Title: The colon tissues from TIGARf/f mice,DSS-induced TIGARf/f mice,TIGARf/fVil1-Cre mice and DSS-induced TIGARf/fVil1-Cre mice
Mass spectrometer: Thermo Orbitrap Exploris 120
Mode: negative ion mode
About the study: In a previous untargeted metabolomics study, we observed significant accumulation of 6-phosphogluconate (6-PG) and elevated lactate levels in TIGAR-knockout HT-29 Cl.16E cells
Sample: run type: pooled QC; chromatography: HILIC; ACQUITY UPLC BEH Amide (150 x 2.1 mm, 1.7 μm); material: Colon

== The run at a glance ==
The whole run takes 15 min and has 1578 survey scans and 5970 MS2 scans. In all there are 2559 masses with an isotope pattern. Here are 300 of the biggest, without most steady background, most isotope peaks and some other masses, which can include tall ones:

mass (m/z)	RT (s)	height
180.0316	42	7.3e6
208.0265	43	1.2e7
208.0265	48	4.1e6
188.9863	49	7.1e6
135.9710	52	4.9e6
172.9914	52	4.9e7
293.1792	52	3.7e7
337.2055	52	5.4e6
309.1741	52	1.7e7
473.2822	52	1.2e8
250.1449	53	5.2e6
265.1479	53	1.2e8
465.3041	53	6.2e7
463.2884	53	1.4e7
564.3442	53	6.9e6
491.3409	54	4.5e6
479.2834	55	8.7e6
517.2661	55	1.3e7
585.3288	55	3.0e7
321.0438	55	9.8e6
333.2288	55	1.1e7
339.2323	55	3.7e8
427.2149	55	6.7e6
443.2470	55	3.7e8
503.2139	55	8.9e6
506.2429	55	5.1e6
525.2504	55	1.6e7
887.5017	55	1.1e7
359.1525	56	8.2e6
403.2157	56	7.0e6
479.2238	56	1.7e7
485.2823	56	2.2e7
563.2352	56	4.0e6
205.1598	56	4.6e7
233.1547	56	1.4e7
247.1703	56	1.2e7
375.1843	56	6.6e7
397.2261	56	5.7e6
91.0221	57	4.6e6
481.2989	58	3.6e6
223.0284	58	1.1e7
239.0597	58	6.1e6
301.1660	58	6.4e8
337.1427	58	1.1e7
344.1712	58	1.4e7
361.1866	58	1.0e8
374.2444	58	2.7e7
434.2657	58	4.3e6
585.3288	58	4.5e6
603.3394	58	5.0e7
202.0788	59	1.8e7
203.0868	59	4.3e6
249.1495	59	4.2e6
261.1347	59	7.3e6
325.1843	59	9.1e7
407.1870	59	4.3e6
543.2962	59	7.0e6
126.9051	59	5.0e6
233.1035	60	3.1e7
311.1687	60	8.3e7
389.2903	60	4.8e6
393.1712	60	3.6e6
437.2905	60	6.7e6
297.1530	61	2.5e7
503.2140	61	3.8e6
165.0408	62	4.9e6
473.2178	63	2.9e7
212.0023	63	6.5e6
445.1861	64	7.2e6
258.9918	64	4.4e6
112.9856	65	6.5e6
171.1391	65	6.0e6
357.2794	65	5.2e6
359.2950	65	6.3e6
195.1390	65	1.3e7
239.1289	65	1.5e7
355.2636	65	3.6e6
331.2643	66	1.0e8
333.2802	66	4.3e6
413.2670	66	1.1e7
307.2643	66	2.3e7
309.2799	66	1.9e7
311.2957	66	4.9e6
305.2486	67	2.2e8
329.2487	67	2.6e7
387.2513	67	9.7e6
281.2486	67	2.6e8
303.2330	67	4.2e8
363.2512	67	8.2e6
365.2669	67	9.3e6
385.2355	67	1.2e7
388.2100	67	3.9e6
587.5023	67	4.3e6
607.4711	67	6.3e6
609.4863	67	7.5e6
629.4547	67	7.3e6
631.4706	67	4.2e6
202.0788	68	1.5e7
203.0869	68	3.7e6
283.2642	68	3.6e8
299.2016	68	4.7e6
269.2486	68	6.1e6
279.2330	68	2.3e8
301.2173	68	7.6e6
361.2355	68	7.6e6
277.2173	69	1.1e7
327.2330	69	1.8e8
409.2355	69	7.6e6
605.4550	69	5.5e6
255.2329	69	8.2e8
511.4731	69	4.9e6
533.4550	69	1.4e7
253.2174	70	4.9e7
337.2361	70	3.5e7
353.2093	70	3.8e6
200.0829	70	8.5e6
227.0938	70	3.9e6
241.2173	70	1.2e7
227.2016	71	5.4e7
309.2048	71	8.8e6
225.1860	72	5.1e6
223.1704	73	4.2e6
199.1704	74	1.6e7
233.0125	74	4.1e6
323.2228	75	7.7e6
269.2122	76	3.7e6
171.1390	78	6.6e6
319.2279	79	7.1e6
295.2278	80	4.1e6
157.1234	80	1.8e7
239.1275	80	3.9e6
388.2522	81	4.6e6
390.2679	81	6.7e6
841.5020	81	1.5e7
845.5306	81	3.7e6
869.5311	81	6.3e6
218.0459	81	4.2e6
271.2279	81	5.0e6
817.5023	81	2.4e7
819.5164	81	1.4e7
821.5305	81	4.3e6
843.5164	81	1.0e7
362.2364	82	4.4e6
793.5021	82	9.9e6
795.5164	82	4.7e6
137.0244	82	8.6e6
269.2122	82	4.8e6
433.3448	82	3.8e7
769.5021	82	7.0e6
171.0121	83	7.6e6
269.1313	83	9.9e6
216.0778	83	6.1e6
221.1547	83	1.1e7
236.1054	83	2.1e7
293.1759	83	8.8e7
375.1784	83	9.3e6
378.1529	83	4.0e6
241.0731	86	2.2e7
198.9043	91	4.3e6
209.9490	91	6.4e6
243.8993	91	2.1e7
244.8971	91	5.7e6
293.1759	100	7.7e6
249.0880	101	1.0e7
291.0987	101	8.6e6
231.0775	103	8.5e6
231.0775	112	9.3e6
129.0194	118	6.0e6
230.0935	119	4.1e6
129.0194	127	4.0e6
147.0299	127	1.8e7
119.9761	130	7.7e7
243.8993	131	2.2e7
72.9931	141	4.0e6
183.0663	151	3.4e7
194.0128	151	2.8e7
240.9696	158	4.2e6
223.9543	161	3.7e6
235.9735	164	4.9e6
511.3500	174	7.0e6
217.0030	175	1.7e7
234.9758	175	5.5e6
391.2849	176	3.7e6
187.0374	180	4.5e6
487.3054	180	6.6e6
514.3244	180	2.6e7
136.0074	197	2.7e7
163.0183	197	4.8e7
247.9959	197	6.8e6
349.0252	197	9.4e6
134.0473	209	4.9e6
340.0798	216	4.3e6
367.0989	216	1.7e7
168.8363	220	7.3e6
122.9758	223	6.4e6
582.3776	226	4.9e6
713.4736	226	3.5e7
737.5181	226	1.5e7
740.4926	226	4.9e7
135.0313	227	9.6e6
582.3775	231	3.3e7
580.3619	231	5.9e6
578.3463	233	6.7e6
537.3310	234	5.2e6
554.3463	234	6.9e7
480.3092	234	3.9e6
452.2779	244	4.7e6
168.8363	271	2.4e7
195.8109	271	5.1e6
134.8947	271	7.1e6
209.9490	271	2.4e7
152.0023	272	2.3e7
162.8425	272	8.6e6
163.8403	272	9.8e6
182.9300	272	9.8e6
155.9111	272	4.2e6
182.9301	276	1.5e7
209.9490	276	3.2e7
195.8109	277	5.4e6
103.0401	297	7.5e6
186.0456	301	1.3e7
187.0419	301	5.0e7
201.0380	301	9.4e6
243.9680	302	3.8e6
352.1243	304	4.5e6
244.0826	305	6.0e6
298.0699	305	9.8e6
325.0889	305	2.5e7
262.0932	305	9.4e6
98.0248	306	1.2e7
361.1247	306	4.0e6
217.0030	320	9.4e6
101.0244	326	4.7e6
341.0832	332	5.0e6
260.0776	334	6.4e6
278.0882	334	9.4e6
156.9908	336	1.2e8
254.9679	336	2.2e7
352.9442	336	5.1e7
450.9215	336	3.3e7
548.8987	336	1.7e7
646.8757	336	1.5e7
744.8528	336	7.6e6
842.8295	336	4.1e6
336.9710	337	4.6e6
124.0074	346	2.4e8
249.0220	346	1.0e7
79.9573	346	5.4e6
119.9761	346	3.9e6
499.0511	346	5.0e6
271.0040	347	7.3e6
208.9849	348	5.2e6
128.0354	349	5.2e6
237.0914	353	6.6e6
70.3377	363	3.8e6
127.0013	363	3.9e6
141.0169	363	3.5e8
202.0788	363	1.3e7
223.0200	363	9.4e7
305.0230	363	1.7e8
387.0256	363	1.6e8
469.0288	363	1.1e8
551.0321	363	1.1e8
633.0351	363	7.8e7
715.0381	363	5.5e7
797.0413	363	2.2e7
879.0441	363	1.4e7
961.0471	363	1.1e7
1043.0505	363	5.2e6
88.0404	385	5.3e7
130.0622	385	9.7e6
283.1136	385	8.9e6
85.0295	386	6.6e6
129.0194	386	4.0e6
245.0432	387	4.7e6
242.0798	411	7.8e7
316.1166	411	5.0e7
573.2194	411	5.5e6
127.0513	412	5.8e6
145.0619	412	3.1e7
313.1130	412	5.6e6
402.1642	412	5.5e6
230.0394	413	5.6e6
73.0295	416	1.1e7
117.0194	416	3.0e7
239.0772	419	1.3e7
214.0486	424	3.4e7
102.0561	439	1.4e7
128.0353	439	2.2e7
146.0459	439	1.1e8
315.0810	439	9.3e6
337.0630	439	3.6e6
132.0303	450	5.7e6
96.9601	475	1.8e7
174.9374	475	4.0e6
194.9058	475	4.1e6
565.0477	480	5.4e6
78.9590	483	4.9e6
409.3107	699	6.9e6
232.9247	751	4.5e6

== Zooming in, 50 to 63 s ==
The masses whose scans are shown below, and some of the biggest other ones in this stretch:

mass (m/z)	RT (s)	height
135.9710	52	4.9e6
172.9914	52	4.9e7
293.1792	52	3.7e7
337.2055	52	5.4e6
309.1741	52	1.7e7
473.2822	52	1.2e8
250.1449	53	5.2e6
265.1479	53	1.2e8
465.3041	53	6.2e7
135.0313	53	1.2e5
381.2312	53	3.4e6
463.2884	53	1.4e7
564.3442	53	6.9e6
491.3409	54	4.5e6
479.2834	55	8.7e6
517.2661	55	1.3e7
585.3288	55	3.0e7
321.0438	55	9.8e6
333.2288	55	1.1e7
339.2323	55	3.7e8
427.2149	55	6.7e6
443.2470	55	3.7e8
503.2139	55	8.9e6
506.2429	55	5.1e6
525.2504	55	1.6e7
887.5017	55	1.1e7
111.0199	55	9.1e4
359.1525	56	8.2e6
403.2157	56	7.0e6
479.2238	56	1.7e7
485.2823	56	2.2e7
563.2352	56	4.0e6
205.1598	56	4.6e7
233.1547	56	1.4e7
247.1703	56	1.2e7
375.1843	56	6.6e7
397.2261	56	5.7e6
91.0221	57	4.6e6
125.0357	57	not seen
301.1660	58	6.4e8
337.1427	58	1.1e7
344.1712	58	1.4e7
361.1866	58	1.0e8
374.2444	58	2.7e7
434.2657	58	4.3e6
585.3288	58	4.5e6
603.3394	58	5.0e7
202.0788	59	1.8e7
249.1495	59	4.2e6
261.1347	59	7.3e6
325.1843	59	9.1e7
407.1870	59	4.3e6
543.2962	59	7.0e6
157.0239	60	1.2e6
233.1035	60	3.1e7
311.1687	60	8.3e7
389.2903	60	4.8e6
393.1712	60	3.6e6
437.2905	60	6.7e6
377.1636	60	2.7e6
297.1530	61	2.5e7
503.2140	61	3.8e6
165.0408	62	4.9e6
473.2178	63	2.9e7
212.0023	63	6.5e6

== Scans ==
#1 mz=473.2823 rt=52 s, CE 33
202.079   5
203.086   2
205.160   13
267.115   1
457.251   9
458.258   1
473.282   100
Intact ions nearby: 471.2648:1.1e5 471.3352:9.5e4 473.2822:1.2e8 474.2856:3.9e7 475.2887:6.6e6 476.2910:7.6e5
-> C28H42O4P-; most likely C28H43O4P as [M-H]-. No structure assigned. Confidence 0.96.
Possible structures for C28H43O4P [M-H]- (probability):
bis(2,4-ditert-butylphenyl) hydrogen phosphate, CC(C)(C)c1ccc(OP(=O)(O)Oc2ccc(C(C)(C)C)cc2C(C)(C)C)c(C(C)(C)C)c1 0.24
bis(3,5-ditert-butyl-4-hydroxyphenyl)phosphinic acid, CC(C)(C)c1cc(P(=O)(O)c2cc(C(C)(C)C)c(O)c(C(C)(C)C)c2)cc(C(C)(C)C)c1O 0.22
bis(3,5-ditert-butylphenyl) hydrogen phosphate, CC(C)(C)c1cc(OP(=O)(O)Oc2cc(C(C)(C)C)cc(C(C)(C)C)c2)cc(C(C)(C)C)c1 0.09
CC(C)(C)CC(C)(C)c1ccc(OP(=O)(O)Oc2ccc(C(C)(C)CC(C)(C)C)cc2)cc1 0.06
not listed 0.39
Annotated peaks:
205.160 C14H21O-
267.115 C14H20O3P-
457.251 C27H38O4P-
473.282 C28H42O4P- precursor

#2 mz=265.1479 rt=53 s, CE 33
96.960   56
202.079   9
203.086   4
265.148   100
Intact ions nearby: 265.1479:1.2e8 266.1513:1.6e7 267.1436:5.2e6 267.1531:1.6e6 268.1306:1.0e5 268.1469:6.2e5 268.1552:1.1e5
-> C12H25O4S-; most likely C12H26O4S as [M-H]-. No structure assigned. Confidence 0.86.
Annotated peaks:
96.960 HO4S-
265.148 C12H25O4S- precursor

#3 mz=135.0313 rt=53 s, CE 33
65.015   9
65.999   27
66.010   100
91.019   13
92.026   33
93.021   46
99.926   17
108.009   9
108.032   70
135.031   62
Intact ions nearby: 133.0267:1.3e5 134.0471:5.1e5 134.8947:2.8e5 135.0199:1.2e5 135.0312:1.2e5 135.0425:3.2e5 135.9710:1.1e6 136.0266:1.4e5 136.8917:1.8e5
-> The ion is C5H3N4O-. Confidence 1.00.
Annotated peaks:
65.015 C3HN2-
65.999 C3NO-
92.026 C4H2N3-
135.031 C5H3N4O- precursor

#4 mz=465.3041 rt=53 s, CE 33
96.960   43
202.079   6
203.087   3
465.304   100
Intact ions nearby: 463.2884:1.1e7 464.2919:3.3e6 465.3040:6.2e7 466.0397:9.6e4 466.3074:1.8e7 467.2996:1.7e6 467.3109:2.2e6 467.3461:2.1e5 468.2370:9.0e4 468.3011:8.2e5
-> [M-H]- of C27H46O4S; probably cholesterol sulfate, CC(C)CCCC(C)C1CCC2C3CC=C4CC(OS(=O)(=O)O)CCC4(C)C3CCC12C or a near isomer. Confidence 0.83.
Possible structures for C27H46O4S [M-H]- (probability):
cholesterol sulfate, CC(C)CCCC(C)C1CCC2C3CC=C4CC(OS(=O)(=O)O)CCC4(C)C3CCC12C 0.41
CC(CCC(C)(C)C)C1CCC2C3CC=C4CC(OS(=O)(=O)O)CCC4(C)C3CCC12C 0.12
CC(C)CCCC(C)C1CC2C3CC=C4CC(OS(=O)(=O)O)CCC4(C)C3CCC2(C)C1 0.07
CCCCCCCCC1CCC2C3CC=C4CC(OS(=O)(=O)O)CCC4(C)C3CCC12C 0.04
5a-cholest-7-en-3b-ol sulfate, CC(C)CCCC(C)C1CCC2C3=CCC4CC(OS(=O)(=O)O)CCC4(C)C3CCC21C 0.03
not listed 0.33
Annotated peaks:
96.960 HO4S-
465.304 C27H45O4S- precursor

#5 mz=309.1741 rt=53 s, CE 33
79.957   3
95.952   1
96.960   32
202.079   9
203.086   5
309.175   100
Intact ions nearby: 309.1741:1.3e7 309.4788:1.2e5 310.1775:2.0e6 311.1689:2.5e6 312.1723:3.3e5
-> [M-H]- of C14H30O5S; probably C12-ae1s (tentative), CCCCCCCCCCCCOCCOS(=O)(=O)O or a near isomer. Confidence 0.79.
Annotated peaks:
96.960 HO4S-
309.175 C14H29O5S- precursor

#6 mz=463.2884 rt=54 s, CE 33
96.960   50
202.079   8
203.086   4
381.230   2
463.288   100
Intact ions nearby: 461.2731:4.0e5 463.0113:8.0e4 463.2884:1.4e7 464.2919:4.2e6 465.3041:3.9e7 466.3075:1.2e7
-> Best ion formula, uncertain: C27H43O4S-. Confidence 0.51.
Possible structures for C27H44O4S [M-H]- (probability):
cholesta-5,7-dien-3beta-ol 3-sulfate, CC(C)CCCC(C)C1CCC2C3=CC=C4CC(OS(=O)(=O)O)CCC4(C)C3CCC21C 0.09
Vitamin D3 sulfoconjugate, C=C1CCC(OS(=O)(=O)O)CC1=CC=C1CCCC2(C)C1CCC2C(C)CCCC(C)C 0.07
not listed 0.84
Annotated peaks:
96.960 HO4S-
463.288 C27H43O4S- precursor

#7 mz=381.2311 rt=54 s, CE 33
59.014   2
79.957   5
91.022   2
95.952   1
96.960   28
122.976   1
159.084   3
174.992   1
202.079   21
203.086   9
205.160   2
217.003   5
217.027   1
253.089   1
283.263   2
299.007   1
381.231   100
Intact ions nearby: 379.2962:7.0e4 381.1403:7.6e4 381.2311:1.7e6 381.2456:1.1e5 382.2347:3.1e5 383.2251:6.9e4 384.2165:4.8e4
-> Best ion formula, uncertain: C18H37O6S-. This ion alone may not settle the call.

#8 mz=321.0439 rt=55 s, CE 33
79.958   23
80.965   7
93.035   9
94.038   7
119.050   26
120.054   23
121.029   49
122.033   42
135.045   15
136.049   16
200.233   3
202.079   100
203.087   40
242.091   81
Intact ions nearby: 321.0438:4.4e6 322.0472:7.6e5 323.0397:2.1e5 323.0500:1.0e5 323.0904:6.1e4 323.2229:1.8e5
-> The ion is C15H13O6S-. A better scan would help confirm this. Much of the strong signal is not assigned to this ion.

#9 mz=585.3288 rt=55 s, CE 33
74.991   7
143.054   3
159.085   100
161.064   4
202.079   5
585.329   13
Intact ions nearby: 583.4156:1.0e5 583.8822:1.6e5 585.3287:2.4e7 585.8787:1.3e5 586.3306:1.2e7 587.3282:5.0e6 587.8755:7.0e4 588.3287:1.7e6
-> Formula candidates: C31H53O6S2- 0.16. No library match.

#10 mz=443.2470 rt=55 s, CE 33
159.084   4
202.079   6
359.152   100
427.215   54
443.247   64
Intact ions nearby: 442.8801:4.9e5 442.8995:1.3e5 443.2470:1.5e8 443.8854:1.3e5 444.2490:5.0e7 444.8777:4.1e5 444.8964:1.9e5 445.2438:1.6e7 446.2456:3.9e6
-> Formula candidates: C23H39O6S- 0.52. Top candidate: [M-H]- of C23H40O6S. Under C23H39O6S-: assigned ions: 427.215 C22H35O6S-, 359.152 C17H27O6S-. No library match.

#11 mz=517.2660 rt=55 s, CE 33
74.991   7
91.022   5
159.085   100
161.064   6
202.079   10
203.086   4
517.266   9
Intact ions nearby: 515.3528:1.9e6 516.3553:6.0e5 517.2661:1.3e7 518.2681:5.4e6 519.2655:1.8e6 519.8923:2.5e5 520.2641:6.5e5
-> Formula candidates: C26H45O6S2- 0.16. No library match.

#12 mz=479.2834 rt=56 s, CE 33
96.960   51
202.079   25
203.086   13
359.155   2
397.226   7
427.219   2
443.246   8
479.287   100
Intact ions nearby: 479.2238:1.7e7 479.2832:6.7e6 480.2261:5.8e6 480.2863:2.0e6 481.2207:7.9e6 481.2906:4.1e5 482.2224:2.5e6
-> Formula candidates: C27H43O5S- 0.56. Top candidate: [M-H]- of C27H44O5S. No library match. The spectrum may be mixed.

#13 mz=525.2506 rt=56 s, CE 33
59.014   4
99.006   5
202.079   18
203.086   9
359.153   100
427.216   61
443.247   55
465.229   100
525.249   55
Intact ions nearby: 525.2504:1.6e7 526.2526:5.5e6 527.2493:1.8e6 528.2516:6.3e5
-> Mass differences fit C2H4O2 to 465.229. Formula candidates: C31H33N4O4- 0.33. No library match.

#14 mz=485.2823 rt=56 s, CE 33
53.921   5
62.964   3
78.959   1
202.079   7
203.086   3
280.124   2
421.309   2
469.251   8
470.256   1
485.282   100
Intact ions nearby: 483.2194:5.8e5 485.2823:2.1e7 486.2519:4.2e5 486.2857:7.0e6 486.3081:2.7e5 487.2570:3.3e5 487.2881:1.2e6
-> Best ion formula, uncertain: C29H42O4P-. Confidence 0.57.
Possible structures for C29H43O4P [M-H]- (probability):
CC(C)(C)c1cc2c(c(C(C)(C)C)c1)OP(=O)(O)Oc1c(cc(C(C)(C)C)cc1C(C)(C)C)C2 0.34
not listed 0.66
Annotated peaks:
78.959 O3P-
280.124 C15H21O3P-•
469.251 C28H38O4P-
485.282 C29H42O4P- precursor

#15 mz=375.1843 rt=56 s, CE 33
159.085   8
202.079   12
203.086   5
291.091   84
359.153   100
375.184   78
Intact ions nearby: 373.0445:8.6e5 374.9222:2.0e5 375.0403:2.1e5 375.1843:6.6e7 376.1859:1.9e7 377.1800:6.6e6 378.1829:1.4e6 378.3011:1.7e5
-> Formula candidates: C20H28N2O3P- 0.52; C18H31O6S- 0.35. Top candidate: [M-H]- of C20H29N2O3P. Under C20H28N2O3P-: fragments: 359.153 C19H24N2O3P-, 291.091 C14H16N2O3P-. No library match.

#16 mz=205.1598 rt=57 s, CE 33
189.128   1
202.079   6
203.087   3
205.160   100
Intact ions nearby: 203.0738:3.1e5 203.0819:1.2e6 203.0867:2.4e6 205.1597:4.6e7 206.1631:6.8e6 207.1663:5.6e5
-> The ion is C14H21O-.

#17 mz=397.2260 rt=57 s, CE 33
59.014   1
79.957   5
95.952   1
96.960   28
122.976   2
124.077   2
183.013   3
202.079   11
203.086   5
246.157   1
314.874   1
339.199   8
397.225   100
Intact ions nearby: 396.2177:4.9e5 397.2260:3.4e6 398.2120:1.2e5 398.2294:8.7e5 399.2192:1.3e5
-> Tentatively 2-[2-(2-dodecoxyethoxy)ethoxy]ethyl hydrogen sulfate, CCCCCCCCCCCCOCCOCCOCCOS(=O)(=O)O or a related isomer (C18H38O7S, [M-H]-). Confidence 0.59.
Annotated peaks:
59.014 C2H3O2-
96.960 HO4S-
122.976 C2H3O4S-
183.013 C8H7O3S-
397.225 C18H37O7S- precursor

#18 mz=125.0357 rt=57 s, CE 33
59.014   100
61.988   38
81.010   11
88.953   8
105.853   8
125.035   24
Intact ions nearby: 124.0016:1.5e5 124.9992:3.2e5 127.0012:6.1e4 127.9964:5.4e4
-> The ion is C5H5N2O2-. Confidence 0.98.
Annotated peaks:
59.014 C2H3O2-
81.010 C3HN2O-
125.035 C5H5N2O2- precursor

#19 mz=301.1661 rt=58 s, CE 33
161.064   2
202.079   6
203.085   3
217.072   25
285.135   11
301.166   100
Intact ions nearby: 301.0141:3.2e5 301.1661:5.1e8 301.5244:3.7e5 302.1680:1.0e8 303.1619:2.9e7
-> Formula candidates: C15H25O6- 0.67. Top candidate: [M-H]- of C15H26O6. Under C15H25O6-: fragment formulas: 285.135 C14H21O6-, 217.072 C9H13O6-. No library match.

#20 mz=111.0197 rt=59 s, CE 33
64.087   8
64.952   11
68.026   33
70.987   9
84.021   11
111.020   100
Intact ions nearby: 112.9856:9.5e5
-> The ion is C4H3N2O2-. A better scan would help confirm this.

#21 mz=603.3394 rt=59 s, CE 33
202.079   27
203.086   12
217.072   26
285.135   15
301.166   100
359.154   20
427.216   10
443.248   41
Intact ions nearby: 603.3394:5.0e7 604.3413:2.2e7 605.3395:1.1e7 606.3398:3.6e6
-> Possibly a dimer of the ion at 301.166. Formula candidates: C31H55O7S2- 0.11. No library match.

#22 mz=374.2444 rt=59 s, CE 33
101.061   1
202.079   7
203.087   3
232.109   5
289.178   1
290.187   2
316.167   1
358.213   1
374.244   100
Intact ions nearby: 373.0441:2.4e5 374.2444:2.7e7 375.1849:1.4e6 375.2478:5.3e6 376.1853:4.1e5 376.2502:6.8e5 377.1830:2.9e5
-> Tentatively CC(C)(C)C(=O)Nc1cc(NC(=O)C(C)(C)C)cc(NC(=O)C(C)(C)C)c1 (C21H33N3O3, [M-H]-). A better scan would help confirm this. Confidence 0.59.
Possible structures for C21H33N3O3 [M-H]- (probability):
CC(C)(C)C(=O)Nc1cc(NC(=O)C(C)(C)C)cc(NC(=O)C(C)(C)C)c1 0.59
CC(C)(C)C(=O)Nc1ccc(NC(=O)C(C)(C)C)c(NC(=O)C(C)(C)C)c1 0.03
not listed 0.38
Annotated peaks:
101.061 C5H9O2-
232.109 C12H14N3O2-
290.187 C16H24N3O2-
316.167 C17H22N3O3-
358.213 C20H28N3O3-
374.244 C21H32N3O3- precursor

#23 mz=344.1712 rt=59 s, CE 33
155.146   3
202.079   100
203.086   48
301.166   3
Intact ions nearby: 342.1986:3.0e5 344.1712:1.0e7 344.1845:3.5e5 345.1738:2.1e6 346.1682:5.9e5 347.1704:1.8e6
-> Formula candidates: C16H26NO7- 0.28. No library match.

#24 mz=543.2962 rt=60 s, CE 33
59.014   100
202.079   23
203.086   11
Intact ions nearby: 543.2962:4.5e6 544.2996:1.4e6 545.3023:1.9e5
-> Best ion formula, uncertain: C31H43O8-. Confidence 0.78.
Annotated peaks:
59.014 C2H3O2-

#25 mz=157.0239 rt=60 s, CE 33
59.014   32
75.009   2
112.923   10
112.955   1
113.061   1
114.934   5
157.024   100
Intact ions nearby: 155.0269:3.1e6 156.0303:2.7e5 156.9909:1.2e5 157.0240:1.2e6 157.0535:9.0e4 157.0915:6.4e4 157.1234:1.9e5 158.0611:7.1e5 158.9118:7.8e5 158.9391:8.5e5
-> Small ions: 75.009 C2H3O3-, 59.014 C2H3O2-. No confident formula. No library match.

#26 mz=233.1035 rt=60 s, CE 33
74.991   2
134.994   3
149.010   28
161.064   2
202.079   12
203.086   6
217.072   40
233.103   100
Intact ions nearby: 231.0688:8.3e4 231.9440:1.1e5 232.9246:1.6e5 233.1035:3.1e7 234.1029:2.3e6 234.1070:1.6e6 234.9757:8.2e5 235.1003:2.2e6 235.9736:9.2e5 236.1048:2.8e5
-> Formula candidates: C11H21OS2- 0.61. Top candidate: [M-H]- of C11H22OS2. Under C11H21OS2-: assigned ions: 217.072 C10H17OS2-, 149.010 C5H9OS2-, 134.994 C4H7OS2-, 74.991 C2H3OS-. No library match.

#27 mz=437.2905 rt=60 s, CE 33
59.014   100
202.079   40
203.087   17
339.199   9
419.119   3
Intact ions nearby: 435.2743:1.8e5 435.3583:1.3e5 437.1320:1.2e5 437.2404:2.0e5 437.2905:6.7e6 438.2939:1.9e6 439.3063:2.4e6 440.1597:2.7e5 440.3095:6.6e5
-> Small ions: 59.014 C2H3O2-. Formula candidates: C25H41O6- 0.81. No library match.

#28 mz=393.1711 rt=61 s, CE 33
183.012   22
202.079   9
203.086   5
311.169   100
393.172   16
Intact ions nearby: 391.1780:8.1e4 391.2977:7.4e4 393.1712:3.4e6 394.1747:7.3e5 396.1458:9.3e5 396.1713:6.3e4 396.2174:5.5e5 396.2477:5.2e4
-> Tentatively 4-dodecan-6-ylbenzenesulfonic acid, CCCCCCC(CCCCC)c1ccc(S(=O)(=O)O)cc1 or a related isomer (C18H30O3S, [M-H+HCOONa]-). This ion alone may not settle the call. Confidence 0.51.
Annotated peaks:
183.012 C8H7O3S-
311.169 C17H27O3S-
393.172 C19H30NaO5S- precursor

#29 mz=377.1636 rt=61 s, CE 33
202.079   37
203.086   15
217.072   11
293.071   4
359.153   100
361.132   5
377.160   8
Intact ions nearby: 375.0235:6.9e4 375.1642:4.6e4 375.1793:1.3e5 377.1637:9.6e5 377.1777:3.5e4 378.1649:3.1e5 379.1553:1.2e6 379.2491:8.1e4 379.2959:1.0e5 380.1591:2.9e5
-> Mass differences fit H2O to 359.153. Formula candidates: C17H29O7S- 0.84. Top candidate: [M-H]- of C17H30O7S. Under C17H29O7S-: peaks explained: 361.132 C16H25O7S-, 359.153 C17H27O6S-, 293.071 C11H17O7S-, 217.072 C9H13O6-. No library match.

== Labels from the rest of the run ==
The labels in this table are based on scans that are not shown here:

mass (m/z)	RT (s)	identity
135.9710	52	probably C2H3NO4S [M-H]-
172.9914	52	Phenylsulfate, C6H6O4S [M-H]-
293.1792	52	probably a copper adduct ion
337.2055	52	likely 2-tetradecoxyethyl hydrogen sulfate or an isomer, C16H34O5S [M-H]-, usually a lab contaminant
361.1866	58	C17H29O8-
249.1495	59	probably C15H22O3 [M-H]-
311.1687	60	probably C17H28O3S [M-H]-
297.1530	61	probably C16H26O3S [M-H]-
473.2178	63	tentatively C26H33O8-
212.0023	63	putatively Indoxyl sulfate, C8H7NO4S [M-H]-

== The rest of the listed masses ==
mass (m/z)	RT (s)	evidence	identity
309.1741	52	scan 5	likely C12-ae1s (tentative) or an isomer, C14H30O5S [M-H]-, usually a lab contaminant
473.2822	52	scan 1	probably C28H43O4P [M-H]-
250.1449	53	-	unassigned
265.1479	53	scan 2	probably C12H26O4S [M-H]-
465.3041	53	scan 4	likely cholesterol sulfate or an isomer, C27H46O4S [M-H]-
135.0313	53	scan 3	C5H3N4O-
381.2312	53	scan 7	tentatively C18H37O6S-
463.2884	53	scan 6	tentatively C27H43O4S-
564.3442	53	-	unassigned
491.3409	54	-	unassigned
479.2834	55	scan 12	unassigned
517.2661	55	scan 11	unassigned
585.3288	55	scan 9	unassigned
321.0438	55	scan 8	probably C15H13O6S- (the spectrum may be mixed)
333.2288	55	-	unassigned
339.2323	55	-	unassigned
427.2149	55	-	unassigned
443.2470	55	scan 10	unassigned
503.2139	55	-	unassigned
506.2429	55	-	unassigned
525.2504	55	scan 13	unassigned
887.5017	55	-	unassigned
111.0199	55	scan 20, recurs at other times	probably C4H3N2O2- (perhaps background, or a peak's tail)
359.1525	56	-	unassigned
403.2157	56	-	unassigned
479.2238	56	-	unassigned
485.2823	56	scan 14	tentatively C29H42O4P-
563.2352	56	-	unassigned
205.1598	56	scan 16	probably C14H21O-
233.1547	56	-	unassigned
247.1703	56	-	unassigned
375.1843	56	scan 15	unassigned
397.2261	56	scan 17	tentatively 2-[2-(2-dodecoxyethoxy)ethoxy]ethyl hydrogen sulfate or an isomer, C18H38O7S [M-H]-, usually a lab contaminant
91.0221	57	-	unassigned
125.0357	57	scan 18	C5H5N2O2- (not in the survey scan, so doubtful)
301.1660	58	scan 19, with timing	probably [M-H]- of the molecule that gives 361.1866 (C15H26O6)
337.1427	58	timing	probably [M+Cl]- of the molecule that gives 361.1866 (C15H26O6)
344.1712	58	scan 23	unassigned
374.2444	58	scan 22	tentatively CC(C)(C)C(=O)Nc1cc(NC(=O)C(C)(C)C)cc(NC(=O)C(C)(C)C)c1, C21H33N3O3 [M-H]-, usually a lab contaminant
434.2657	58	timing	probably [M+CH3COO]- of the molecule that gives 374.2444 (C21H33N3O3), usually a lab contaminant
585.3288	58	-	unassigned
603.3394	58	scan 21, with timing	probably [2M-H]- of the molecule that gives 361.1866 (C15H26O6)
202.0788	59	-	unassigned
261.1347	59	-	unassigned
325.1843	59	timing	probably [M-H]- of the molecule that gives 393.1712 (tentatively 4-dodecan-6-ylbenzenesulfonic acid or an isomer), usually a lab contaminant
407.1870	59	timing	probably [M-H+CH3COONa]- of the molecule that gives 393.1712 (tentatively 4-dodecan-6-ylbenzenesulfonic acid or an isomer), usually a lab contaminant
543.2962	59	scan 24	tentatively C31H43O8-
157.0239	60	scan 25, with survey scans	probably an isotope peak of 155.0270
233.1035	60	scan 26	unassigned
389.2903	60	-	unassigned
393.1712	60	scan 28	tentatively 4-dodecan-6-ylbenzenesulfonic acid or an isomer, C18H30O3S [M-H+HCOONa]-, usually a lab contaminant
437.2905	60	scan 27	unassigned
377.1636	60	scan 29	unassigned
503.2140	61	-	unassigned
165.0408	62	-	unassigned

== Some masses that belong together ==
- At 58 s, 2 masses probably come from one molecule, tentatively CC(C)(C)C(=O)Nc1cc(NC(=O)C(C)(C)C)cc(NC(=O)C(C)(C)C)c1 (C21H33N3O3), usually a lab contaminant: 374.2444 [M-H]- and 434.2657 [M+CH3COO]-.
- At 58 s, 4 masses probably come from one molecule, C15H26O6: 361.1866 [M+CH3COO]-, 301.1660 [M-H]-, 337.1427 [M+Cl]- and 603.3394 [2M-H]-.
- At 60 s, 3 masses probably come from one molecule, tentatively 4-dodecan-6-ylbenzenesulfonic acid or an isomer (C18H30O3S), usually a lab contaminant: 393.1712 [M-H+HCOONa]-, 325.1843 [M-H]- and 407.1870 [M-H+CH3COONa]-.